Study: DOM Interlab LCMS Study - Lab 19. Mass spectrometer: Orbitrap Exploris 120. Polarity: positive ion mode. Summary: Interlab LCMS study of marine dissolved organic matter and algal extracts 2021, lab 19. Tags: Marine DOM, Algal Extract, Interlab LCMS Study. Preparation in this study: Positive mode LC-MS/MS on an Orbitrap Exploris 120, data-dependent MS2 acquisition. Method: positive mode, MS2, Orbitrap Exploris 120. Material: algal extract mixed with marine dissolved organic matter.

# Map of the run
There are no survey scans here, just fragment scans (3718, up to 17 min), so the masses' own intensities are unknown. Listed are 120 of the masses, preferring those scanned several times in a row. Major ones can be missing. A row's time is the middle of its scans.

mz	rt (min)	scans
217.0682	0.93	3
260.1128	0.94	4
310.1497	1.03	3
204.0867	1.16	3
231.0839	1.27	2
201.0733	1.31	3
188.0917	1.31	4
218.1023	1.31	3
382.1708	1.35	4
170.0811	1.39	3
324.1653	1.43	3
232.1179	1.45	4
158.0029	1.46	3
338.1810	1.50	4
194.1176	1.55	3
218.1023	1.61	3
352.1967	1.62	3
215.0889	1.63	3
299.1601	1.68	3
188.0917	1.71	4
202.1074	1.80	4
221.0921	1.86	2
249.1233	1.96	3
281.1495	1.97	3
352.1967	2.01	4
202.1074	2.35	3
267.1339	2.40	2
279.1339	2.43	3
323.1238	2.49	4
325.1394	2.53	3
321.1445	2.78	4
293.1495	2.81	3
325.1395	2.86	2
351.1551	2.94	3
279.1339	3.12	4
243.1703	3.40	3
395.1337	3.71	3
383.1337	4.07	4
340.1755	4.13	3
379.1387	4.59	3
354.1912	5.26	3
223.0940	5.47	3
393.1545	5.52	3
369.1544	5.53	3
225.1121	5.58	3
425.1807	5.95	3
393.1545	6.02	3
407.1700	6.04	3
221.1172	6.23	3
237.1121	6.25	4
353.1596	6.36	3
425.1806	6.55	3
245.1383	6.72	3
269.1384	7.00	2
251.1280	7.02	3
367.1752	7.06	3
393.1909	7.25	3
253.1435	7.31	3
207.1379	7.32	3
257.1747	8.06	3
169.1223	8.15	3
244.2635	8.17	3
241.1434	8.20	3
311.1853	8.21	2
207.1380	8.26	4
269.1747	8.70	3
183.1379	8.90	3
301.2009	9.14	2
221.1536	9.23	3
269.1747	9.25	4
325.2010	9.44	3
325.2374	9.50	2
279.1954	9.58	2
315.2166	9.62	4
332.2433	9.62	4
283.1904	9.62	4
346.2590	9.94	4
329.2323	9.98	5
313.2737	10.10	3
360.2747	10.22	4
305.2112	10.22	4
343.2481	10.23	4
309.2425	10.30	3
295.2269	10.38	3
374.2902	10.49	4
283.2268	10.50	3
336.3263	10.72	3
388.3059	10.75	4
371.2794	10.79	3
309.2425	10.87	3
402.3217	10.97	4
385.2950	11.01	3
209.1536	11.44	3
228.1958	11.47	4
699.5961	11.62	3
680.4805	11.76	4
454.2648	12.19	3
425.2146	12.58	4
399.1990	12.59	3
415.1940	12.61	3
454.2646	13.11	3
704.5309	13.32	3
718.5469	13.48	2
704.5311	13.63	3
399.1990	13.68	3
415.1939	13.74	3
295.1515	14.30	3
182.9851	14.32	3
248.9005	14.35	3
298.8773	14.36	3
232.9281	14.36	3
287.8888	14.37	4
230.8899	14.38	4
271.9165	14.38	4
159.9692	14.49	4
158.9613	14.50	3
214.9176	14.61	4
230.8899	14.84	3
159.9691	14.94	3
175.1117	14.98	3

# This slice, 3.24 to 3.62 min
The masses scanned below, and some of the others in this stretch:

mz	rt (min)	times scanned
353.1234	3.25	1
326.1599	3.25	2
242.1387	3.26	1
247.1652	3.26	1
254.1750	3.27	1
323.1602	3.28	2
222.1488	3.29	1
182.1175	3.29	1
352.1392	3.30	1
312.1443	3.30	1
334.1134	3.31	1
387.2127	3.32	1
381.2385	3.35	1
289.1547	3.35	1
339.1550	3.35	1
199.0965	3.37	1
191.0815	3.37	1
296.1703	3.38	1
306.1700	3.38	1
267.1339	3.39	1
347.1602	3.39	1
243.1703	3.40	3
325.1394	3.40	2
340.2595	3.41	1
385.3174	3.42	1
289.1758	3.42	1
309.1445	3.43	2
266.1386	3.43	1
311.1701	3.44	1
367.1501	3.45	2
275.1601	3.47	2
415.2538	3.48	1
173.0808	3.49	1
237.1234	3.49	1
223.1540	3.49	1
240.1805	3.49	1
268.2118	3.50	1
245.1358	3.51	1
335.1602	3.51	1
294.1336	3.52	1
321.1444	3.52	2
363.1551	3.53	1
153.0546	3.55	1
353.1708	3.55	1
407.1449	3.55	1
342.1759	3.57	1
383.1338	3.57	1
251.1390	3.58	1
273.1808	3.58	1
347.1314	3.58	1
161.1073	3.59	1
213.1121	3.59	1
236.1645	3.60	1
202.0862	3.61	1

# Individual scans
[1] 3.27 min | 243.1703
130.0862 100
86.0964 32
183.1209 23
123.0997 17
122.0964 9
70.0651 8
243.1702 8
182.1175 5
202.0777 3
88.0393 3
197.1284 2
Likely formula C12H22N2O3 ([M+H]+, ion C12H23N2O3+). Confidence 0.97.
Peaks:
m/z 70.0651 C4H8N+
m/z 86.0964 C5H12N+
m/z 122.0964 C8H12N+
m/z 130.0862 C6H12NO2+
m/z 182.1175 C10H16NO2+ (C2H7NO lost)
m/z 243.1702 precursor
Possible structures for C12H22N2O3 [M+H]+ (probability):
CCC(C)C(N)C(=O)N1CCCC1C(=O)OC (in silico): 13%
something else: 87%

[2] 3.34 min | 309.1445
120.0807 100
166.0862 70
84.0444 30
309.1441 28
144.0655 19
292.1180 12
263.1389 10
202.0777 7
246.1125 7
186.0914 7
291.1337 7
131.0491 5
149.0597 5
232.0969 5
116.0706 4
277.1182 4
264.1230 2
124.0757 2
Likely formula C15H20N2O5 ([M+H]+, ion C15H21N2O5+). Confidence 0.98.
Peaks:
m/z 84.0444 C4H6NO+
m/z 116.0706 C5H10NO2+
m/z 120.0807 C8H10N+
m/z 131.0491 C9H7O+
m/z 144.0655 C6H10NO3+
m/z 149.0597 C9H9O2+
m/z 166.0862 C9H12NO2+
m/z 186.0914 C12H12NO+
m/z 232.0969 C13H14NO3+ (C2H7NO2 lost)
m/z 246.1125 C14H16NO3+ (CH5NO2 lost)
m/z 263.1389 C14H19N2O3+ (CH2O2 lost)
m/z 291.1337 C15H19N2O4+ (H2O lost)
m/z 292.1180 C15H18NO5+ (NH3 lost)
m/z 309.1441 precursor
Possible structures for C15H20N2O5 [M+H]+ (probability):
COC(=O)C(N)CCC(=O)NC(Cc1ccccc1)C(=O)O (in silico): 16%
something else: 84%

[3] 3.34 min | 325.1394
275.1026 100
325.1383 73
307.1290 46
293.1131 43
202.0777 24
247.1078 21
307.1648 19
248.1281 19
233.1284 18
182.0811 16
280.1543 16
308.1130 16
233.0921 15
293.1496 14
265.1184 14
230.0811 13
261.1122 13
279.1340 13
The ion is C15H21N2O6+. Confidence 1.00.
Peaks:
m/z 182.0811 C9H12NO3+
m/z 230.0811 C13H12NO3+
m/z 233.0921 C12H13N2O3+ (C3H8O3 lost)
m/z 233.1284 C13H17N2O2+ (C2H4O4 lost)
m/z 247.1078 C13H15N2O3+ (C2H6O3 lost)
m/z 248.1281 C14H18NO3+ (CH3NO3 lost)
m/z 265.1184 C13H17N2O4+ (C2H4O2 lost)
m/z 275.1026 C14H15N2O4+
m/z 279.1340 C14H19N2O4+ (CH2O2 lost)
m/z 293.1131 C14H17N2O5+ (CH4O lost)
m/z 307.1290 C15H19N2O5+ (H2O lost)
m/z 308.1130 C15H18NO6+ (NH3 lost)
m/z 325.1383 precursor

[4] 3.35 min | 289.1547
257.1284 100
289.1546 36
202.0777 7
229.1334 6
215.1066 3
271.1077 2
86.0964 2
The ion is C16H21N2O3+. Confidence 1.00.
Peaks:
m/z 229.1334 C14H17N2O+ (C2H4O2 lost)
m/z 257.1284 C15H17N2O2+ (CH4O lost)
m/z 289.1546 precursor

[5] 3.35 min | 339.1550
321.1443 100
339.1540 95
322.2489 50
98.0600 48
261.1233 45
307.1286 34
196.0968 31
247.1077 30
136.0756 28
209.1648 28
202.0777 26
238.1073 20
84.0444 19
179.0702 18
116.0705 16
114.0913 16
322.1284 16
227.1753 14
Likely formula C16H22N2O6 ([M+H]+, ion C16H23N2O6+). Confidence 0.82. Likely class: Carboxylic acids and derivatives.
Peaks:
m/z 84.0444 C4H6NO+
m/z 98.0600 C5H8NO+
m/z 114.0913 C6H12NO+
m/z 116.0705 C5H10NO2+
m/z 136.0756 C8H10NO+
m/z 179.0702 C10H11O3+
m/z 196.0968 C10H14NO3+
m/z 209.1648 C12H21N2O+
m/z 238.1073 C12H16NO4+
m/z 247.1077 C13H15N2O3+ (C3H8O3 lost)
m/z 261.1233 C14H17N2O3+ (C2H6O3 lost)
m/z 307.1286 C15H19N2O5+ (CH4O lost)
m/z 321.1443 C16H21N2O5+ (H2O lost)
m/z 322.1284 C16H20NO6+ (NH3 lost)
m/z 339.1540 precursor

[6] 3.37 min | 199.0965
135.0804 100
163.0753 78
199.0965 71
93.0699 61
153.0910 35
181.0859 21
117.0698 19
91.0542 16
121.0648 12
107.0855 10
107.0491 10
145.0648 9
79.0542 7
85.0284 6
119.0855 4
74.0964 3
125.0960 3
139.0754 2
Likely formula C10H14O4 ([M+H]+, ion C10H15O4+). Confidence 0.87.
Peaks:
m/z 79.0542 C6H7+
m/z 85.0284 C4H5O2+
m/z 91.0542 C7H7+
m/z 93.0699 C7H9+
m/z 107.0491 C7H7O+ (C3H8O3 lost)
m/z 107.0855 C8H11+ (C2H4O4 lost)
m/z 117.0698 C9H9+
m/z 121.0648 C8H9O+ (C2H6O3 lost)
m/z 135.0804 C9H11O+ (CH2O2 + H2O lost)
m/z 145.0648 C10H9O+ (3 H2O lost)
m/z 153.0910 C9H13O2+ (CH2O2 lost)
m/z 163.0753 C10H11O2+ (2 H2O lost)
m/z 181.0859 C10H13O3+ (H2O lost)
m/z 199.0965 precursor

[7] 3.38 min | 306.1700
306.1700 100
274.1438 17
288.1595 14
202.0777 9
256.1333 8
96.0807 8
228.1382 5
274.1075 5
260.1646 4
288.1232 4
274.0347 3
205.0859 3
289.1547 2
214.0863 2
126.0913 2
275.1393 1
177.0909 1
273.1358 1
Likely formula C17H23NO4 ([M+H]+, ion C17H24NO4+). Confidence 0.88.
Peaks:
m/z 96.0807 C6H10N+
m/z 126.0913 C7H12NO+
m/z 177.0909 C11H13O2+
m/z 205.0859 C12H13O3+
m/z 228.1382 C15H18NO+ (C2H6O3 lost)
m/z 256.1333 C16H18NO2+
m/z 260.1646 C16H22NO2+ (CH2O2 lost)
m/z 274.1438 C16H20NO3+ (CH4O lost)
m/z 288.1595 C17H22NO3+ (H2O lost)
m/z 306.1700 precursor
Possible structures for C17H23NO4 [M+H]+ (probability):
COC1CC=C2CCN3CCCC4(O)COC(=O)C=C4C23C1: 21%
COC1CC=C2CCN3CCCC4(CO)OC(=O)C=C4C23C1: 6%
CCC1=CC2CC3(OC(=O)C=C13)C1CCC(C(OC)OC)N21: 4%
COC(=O)CCC1CC2=CC(=O)OC23CC1N1CCCCC13 (in silico): 3%
something else: 66%

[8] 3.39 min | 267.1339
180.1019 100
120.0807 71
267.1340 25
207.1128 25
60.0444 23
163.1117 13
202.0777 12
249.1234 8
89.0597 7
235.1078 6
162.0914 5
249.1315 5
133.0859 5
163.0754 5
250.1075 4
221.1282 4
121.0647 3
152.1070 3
Likely formula C13H18N2O4 ([M+H]+, ion C13H19N2O4+). Confidence 0.95.
Peaks:
m/z 60.0444 C2H6NO+
m/z 89.0597 C4H9O2+
m/z 120.0807 C8H10N+
m/z 133.0859 C6H13O3+
m/z 162.0914 C10H12NO+
m/z 163.0754 C10H11O2+
m/z 163.1117 C11H15O+
m/z 180.1019 C10H14NO2+ (C3H5NO2 lost)
m/z 207.1128 C11H15N2O2+ (C2H4O2 lost)
m/z 235.1078 C12H15N2O3+ (CH4O lost)
m/z 249.1234 C13H17N2O3+ (H2O lost)
m/z 267.1340 precursor
Possible structures for C13H18N2O4 [M+H]+ (probability):
COC(=O)C(Cc1ccccc1)NC(=O)C(N)CO (in silico): 19%
COC(=O)C(Cc1ccccc1)NC(=O)C(O)CN: 4%
something else: 77%

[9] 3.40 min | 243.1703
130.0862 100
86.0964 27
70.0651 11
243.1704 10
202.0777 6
Likely formula C12H22N2O3 ([M+H]+, ion C12H23N2O3+). Confidence 0.98.
Peaks:
m/z 70.0651 C4H8N+
m/z 86.0964 C5H12N+
m/z 130.0862 C6H12NO2+
m/z 243.1704 precursor

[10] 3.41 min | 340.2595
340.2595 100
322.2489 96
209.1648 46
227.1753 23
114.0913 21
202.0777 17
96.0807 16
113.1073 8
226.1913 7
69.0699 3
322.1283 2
The ion is C18H34N3O3+. Confidence 0.99.
Peaks:
m/z 96.0807 C6H10N+
m/z 113.1073 C6H13N2+
m/z 114.0913 C6H12NO+
m/z 209.1648 C12H21N2O+
m/z 226.1913 C12H24N3O+
m/z 227.1753 C12H23N2O2+
m/z 322.2489 C18H32N3O2+ (H2O lost)
m/z 340.2595 precursor

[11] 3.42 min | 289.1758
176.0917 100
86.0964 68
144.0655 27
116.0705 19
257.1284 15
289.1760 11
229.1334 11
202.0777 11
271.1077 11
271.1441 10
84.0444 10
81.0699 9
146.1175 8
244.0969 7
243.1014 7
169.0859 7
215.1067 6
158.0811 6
Likely formula C13H24N2O5 ([M+H]+, ion C13H25N2O5+). Confidence 0.98.
Peaks:
m/z 81.0699 C6H9+
m/z 84.0444 C4H6NO+
m/z 86.0964 C5H12N+
m/z 116.0705 C5H10NO2+
m/z 144.0655 C6H10NO3+
m/z 146.1175 C7H16NO2+
m/z 158.0811 C7H12NO3+
m/z 169.0859 C9H13O3+
m/z 176.0917 C7H14NO4+
m/z 289.1760 precursor

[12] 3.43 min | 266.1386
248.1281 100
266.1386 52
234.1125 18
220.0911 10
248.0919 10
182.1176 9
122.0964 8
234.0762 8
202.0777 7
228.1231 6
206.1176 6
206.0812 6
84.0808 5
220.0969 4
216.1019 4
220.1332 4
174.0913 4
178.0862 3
The ion is C14H20NO4+. Confidence 1.00.
Peaks:
m/z 84.0808 C5H10N+
m/z 122.0964 C8H12N+
m/z 182.1176 C10H16NO2+ (C4H4O2 lost)
m/z 206.0812 C11H12NO3+ (C3H8O lost)
m/z 206.1176 C12H16NO2+ (C2H4O2 lost)
m/z 220.0969 C12H14NO3+ (C2H6O lost)
m/z 228.1231 C11H18NO4+ (C3H2 lost)
m/z 234.1125 C13H16NO3+ (CH4O lost)
m/z 248.1281 C14H18NO3+ (H2O lost)
m/z 266.1386 precursor

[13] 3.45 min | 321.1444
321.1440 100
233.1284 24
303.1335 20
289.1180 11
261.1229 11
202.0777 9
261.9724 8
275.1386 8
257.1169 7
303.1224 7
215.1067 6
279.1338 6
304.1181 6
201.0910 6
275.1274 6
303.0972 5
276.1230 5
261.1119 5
The ion is C16H21N2O5+. Confidence 0.99.
Peaks:
m/z 201.0910 C13H13O2+
m/z 215.1067 C14H15O2+
m/z 233.1284 C13H17N2O2+ (C3H4O3 lost)
m/z 261.1119 C15H17O4+ (CH4N2O lost)
m/z 261.1229 C14H17N2O3+ (C2H4O2 lost)
m/z 275.1386 C15H19N2O3+ (CH2O2 lost)
m/z 276.1230 C15H18NO4+ (CH3NO lost)
m/z 279.1338 C14H19N2O4+ (C2H2O lost)
m/z 289.1180 C15H17N2O4+ (CH4O lost)
m/z 303.1335 C16H19N2O4+ (H2O lost)
m/z 304.1181 C16H18NO5+ (NH3 lost)
m/z 321.1440 precursor

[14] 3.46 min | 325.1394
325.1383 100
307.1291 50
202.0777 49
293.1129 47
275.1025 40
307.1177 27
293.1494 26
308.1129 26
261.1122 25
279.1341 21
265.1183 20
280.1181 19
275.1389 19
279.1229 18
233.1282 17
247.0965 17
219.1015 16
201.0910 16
The ion is C15H21N2O6+. Confidence 1.00.
Peaks:
m/z 201.0910 C13H13O2+
m/z 219.1015 C13H15O3+
m/z 233.1282 C13H17N2O2+ (C2H4O4 lost)
m/z 247.0965 C14H15O4+ (CH6N2O2 lost)
m/z 265.1183 C13H17N2O4+ (C2H4O2 lost)
m/z 275.1025 C14H15N2O4+
m/z 279.1341 C14H19N2O4+ (CH2O2 lost)
m/z 280.1181 C14H18NO5+ (CH3NO lost)
m/z 293.1129 C14H17N2O5+ (CH4O lost)
m/z 307.1291 C15H19N2O5+ (H2O lost)
m/z 308.1129 C15H18NO6+ (NH3 lost)
m/z 325.1383 precursor

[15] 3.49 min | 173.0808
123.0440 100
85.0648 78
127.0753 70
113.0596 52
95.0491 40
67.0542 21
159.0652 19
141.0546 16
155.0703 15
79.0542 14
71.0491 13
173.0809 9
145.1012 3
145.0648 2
The ion is C8H13O4+. Confidence 1.00.
Peaks:
m/z 67.0542 C5H7+
m/z 71.0491 C4H7O+
m/z 79.0542 C6H7+ (C2H6O4 lost)
m/z 85.0648 C5H9O+ (C3H4O3 lost)
m/z 95.0491 C6H7O+ (C2H6O3 lost)
m/z 113.0596 C6H9O2+ (C2H4O2 lost)
m/z 123.0440 C7H7O2+
m/z 127.0753 C7H11O2+ (CH2O2 lost)
m/z 141.0546 C7H9O3+ (CH4O lost)
m/z 155.0703 C8H11O3+ (H2O lost)
m/z 159.0652 C7H11O4+ (CH2 lost)
m/z 173.0809 precursor

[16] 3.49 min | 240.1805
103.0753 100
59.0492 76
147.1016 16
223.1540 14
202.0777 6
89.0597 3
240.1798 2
C10H22O5, seen as [M+NH4]+; assigned to Tetraglyme, COCCOCCOCCOCCOC. Confidence 0.99.
Peaks:
m/z 59.0492 C3H7O+
m/z 103.0753 C5H11O2+ (piece *CCOCCOC)
m/z 147.1016 C7H15O3+ (piece *CCOCCOCCOC)
m/z 223.1540 C10H23O5+ (NH3 lost)
m/z 240.1798 precursor
Possible structures for C10H22O5 [M+NH4]+ (probability):
Tetraglyme, COCCOCCOCCOCCOC: 99%
something else: 1%

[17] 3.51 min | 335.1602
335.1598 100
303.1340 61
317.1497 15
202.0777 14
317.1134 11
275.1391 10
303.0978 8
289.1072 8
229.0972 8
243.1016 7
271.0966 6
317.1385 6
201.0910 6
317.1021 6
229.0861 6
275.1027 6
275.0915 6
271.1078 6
Ion formula probably C17H23N2O5+. Another ion of the same compound would help confirm this. Confidence 0.77.
Peaks:
m/z 201.0910 C13H13O2+
m/z 229.0861 C14H13O3+
m/z 229.0972 C13H13N2O2+
m/z 243.1016 C15H15O3+ (C2H8N2O2 lost)
m/z 271.0966 C16H15O4+
m/z 271.1078 C15H15N2O3+
m/z 275.0915 C15H15O5+ (C2H8N2 lost)
m/z 275.1027 C14H15N2O4+ (C3H8O lost)
m/z 275.1391 C15H19N2O3+ (C2H4O2 lost)
m/z 289.1072 C16H17O5+ (CH6N2 lost)
m/z 303.1340 C16H19N2O4+ (CH4O lost)
m/z 317.1497 C17H21N2O4+ (H2O lost)
m/z 335.1598 precursor

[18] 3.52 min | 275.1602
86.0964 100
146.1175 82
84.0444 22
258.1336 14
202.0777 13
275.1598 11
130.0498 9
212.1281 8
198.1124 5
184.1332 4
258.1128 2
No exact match. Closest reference: gamma-Glutamylleucine, CC(C)CC(N=C(O)CCC(N)C(=O)O)C(=O)O ([M+H]+ 261.1445), shifted by +14.0157 (+CH2). Ion C12H23N2O5+, neutral C12H22N2O5. Probably one more CH2 (methylated form or homolog); the site is not known.
Peaks:
m/z 84.0444 C4H6NO+
m/z 86.0964 C5H12N+
m/z 130.0498 C5H8NO3+
m/z 146.1175 C7H16NO2+
m/z 184.1332 C10H18NO2+ (C2H5NO3 lost)
m/z 198.1124 C10H16NO3+ (C2H7NO2 lost)
m/z 212.1281 C11H18NO3+ (CH5NO2 lost)
m/z 258.1336 C12H20NO5+ (NH3 lost)
m/z 275.1598 precursor

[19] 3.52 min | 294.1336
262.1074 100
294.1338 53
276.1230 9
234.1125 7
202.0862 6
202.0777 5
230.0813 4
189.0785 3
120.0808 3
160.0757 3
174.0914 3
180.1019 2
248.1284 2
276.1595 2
Likely formula C15H19NO5 ([M+H]+, ion C15H20NO5+). Confidence 0.91.
Peaks:
m/z 234.1125 C13H16NO3+ (C2H4O2 lost)
m/z 262.1074 C14H16NO4+ (CH4O lost)
m/z 276.1230 C15H18NO4+ (H2O lost)
m/z 294.1338 precursor

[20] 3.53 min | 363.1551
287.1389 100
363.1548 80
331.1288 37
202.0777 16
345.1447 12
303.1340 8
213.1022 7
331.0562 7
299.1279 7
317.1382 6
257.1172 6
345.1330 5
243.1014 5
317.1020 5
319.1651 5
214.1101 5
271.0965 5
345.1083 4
The ion is C18H23N2O6+. Confidence 0.99.
Peaks:
m/z 213.1022 C13H13N2O+
m/z 243.1014 C15H15O3+
m/z 257.1172 C16H17O3+
m/z 271.0965 C16H15O4+ (C2H8N2O2 lost)
m/z 287.1389 C16H19N2O3+ (C2H4O3 lost)
m/z 303.1340 C16H19N2O4+ (C2H4O2 lost)
m/z 317.1020 C17H17O6+ (CH6N2 lost)
m/z 319.1651 C17H23N2O4+ (CO2 lost)
m/z 331.1288 C17H19N2O5+ (CH4O lost)
m/z 345.1447 C18H21N2O5+ (H2O lost)
m/z 363.1548 precursor

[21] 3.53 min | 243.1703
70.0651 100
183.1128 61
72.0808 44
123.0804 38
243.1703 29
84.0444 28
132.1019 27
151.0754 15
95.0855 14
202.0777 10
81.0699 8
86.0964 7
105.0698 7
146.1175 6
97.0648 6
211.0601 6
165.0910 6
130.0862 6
Likely formula C12H22N2O3 ([M+H]+, ion C12H23N2O3+). Confidence 0.91.
Peaks:
m/z 70.0651 C4H8N+
m/z 72.0808 C4H10N+
m/z 81.0699 C6H9+
m/z 84.0444 C4H6NO+
m/z 86.0964 C5H12N+
m/z 95.0855 C7H11+
m/z 97.0648 C6H9O+
m/z 105.0698 C8H9+
m/z 130.0862 C6H12NO2+
m/z 132.1019 C6H14NO2+
m/z 146.1175 C7H16NO2+ (C5H7NO lost)
m/z 151.0754 C9H11O2+
m/z 165.0910 C10H13O2+
m/z 183.1128 C9H15N2O2+ (C3H8O lost)
m/z 243.1703 precursor

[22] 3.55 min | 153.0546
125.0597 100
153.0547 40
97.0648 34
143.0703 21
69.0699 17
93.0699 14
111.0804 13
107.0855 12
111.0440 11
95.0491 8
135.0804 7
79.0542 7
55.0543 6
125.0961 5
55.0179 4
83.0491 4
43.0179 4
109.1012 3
The ion is C8H9O3+. Confidence 1.00.
Peaks:
m/z 55.0179 C3H3O+ (C5H6O2 lost)
m/z 55.0543 C4H7+ (C4H2O3 lost)
m/z 69.0699 C5H9+ (C3O3 lost)
m/z 79.0542 C6H7+ (C2H2O3 lost)
m/z 83.0491 C5H7O+ (C3H2O2 lost)
m/z 95.0491 C6H7O+ (C2H2O2 lost)
m/z 97.0648 C6H9O+ (C2O2 lost)
m/z 111.0440 C6H7O2+ (C2H2O lost)
m/z 125.0597 C7H9O2+ (CO lost)
m/z 153.0547 precursor

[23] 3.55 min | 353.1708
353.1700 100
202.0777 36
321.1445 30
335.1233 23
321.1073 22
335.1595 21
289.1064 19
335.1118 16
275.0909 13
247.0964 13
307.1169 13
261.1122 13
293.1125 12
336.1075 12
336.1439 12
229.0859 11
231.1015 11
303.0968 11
Likely calcium adduct ion: CaC11H29N4O6+. Confidence 0.61.

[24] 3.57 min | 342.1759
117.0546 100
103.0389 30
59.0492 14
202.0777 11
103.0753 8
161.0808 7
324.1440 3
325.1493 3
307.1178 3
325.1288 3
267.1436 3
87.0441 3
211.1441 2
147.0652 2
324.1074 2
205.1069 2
[M+NH4]+ of C13H24O9; best candidate, uncertain: COC(=O)COCCOCCOCCOCCOCC(=O)O. Confidence 0.57. Likely class: Carboxylic acids and derivatives.
Peaks:
m/z 59.0492 C3H7O+
m/z 103.0389 C4H7O3+
m/z 103.0753 C5H11O2+
m/z 117.0546 C5H9O3+
m/z 161.0808 C7H13O4+
Possible structures for C13H24O9 [M+NH4]+ (probability):
COC(=O)COCCOCCOCCOCCOCC(=O)O: 57%
something else: 43%

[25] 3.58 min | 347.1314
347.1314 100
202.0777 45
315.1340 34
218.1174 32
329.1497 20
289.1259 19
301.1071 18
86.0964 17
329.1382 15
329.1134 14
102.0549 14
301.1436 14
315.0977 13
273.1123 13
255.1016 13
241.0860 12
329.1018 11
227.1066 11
Appears at about the same time as scan 24, and together they fit one molecule, C13H24O9, as [M+NH4]+ there and [M+Na]+ here. Without that clue: Fragments with one fitting formula: 102.0549 C4H8NO2+, 86.0964 C5H12N+. Often a marker: 86.0964 (leucine or isoleucine immonium); isomers are possible.

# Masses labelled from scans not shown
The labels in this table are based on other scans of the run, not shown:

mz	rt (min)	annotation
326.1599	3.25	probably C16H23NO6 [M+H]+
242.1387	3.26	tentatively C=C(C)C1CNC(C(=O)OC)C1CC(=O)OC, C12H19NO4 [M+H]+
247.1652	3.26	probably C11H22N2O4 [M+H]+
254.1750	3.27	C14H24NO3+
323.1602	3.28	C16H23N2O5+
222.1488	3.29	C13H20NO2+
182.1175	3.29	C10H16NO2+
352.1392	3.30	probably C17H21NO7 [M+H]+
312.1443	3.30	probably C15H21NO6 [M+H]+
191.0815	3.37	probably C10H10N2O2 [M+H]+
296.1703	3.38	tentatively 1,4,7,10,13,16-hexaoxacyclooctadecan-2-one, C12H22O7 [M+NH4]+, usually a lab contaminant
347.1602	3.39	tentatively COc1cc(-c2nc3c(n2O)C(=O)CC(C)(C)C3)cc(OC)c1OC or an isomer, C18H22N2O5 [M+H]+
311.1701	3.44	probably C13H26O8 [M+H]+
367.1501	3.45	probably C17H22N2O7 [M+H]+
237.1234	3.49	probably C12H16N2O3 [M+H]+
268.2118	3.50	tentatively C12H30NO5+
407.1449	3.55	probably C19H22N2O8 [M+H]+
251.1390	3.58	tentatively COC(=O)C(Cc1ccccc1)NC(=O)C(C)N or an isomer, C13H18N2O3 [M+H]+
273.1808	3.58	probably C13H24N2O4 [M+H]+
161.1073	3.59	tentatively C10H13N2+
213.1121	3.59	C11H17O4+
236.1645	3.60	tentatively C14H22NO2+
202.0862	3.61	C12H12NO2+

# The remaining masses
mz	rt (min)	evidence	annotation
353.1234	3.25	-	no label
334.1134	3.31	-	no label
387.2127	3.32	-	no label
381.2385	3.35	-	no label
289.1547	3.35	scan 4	C16H21N2O3+
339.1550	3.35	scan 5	probably C16H22N2O6 [M+H]+
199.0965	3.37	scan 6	probably C10H14O4 [M+H]+
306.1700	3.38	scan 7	probably C17H23NO4 [M+H]+
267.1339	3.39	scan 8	probably C13H18N2O4 [M+H]+
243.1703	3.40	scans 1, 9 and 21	probably C12H22N2O3 [M+H]+
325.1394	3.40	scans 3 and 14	C15H21N2O6+
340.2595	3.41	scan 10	C18H34N3O3+
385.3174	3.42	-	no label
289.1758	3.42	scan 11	probably C13H24N2O5 [M+H]+
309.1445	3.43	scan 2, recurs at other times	probably C15H20N2O5 [M+H]+ (perhaps background, or a peak's tail)
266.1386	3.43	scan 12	C14H20NO4+
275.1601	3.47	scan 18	probably C12H22N2O5 [M+H]+
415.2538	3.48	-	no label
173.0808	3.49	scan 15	C8H13O4+
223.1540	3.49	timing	probably [M+H]+ of the molecule that gives 240.1805 (Tetraglyme), usually a lab contaminant
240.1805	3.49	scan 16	Tetraglyme, C10H22O5 [M+NH4]+, usually a lab contaminant
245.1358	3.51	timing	probably [M+Na]+ of the molecule that gives 240.1805 (Tetraglyme), usually a lab contaminant
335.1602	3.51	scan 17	tentatively C17H23N2O5+
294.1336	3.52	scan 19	probably C15H19NO5 [M+H]+
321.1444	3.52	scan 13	C16H21N2O5+
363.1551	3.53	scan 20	C18H23N2O6+
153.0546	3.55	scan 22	C8H9O3+
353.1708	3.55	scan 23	probably a calcium adduct ion
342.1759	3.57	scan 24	tentatively COC(=O)COCCOCCOCCOCCOCC(=O)O, C13H24O9 [M+NH4]+, usually a lab contaminant
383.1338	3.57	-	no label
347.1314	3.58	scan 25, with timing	probably [M+Na]+ of the molecule that gives 342.1759 (tentatively COC(=O)COCCOCCOCCOCCOCC(=O)O), usually a lab contaminant

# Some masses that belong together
- At 3.49 min, 3 masses probably come from one molecule, Tetraglyme (C10H22O5), usually a lab contaminant: 240.1805 [M+NH4]+, 223.1540 [M+H]+ and 245.1358 [M+Na]+.
- At 3.57 min, 2 masses probably come from one molecule, tentatively COC(=O)COCCOCCOCCOCCOCC(=O)O (C13H24O9), usually a lab contaminant: 342.1759 [M+NH4]+ and 347.1314 [M+Na]+.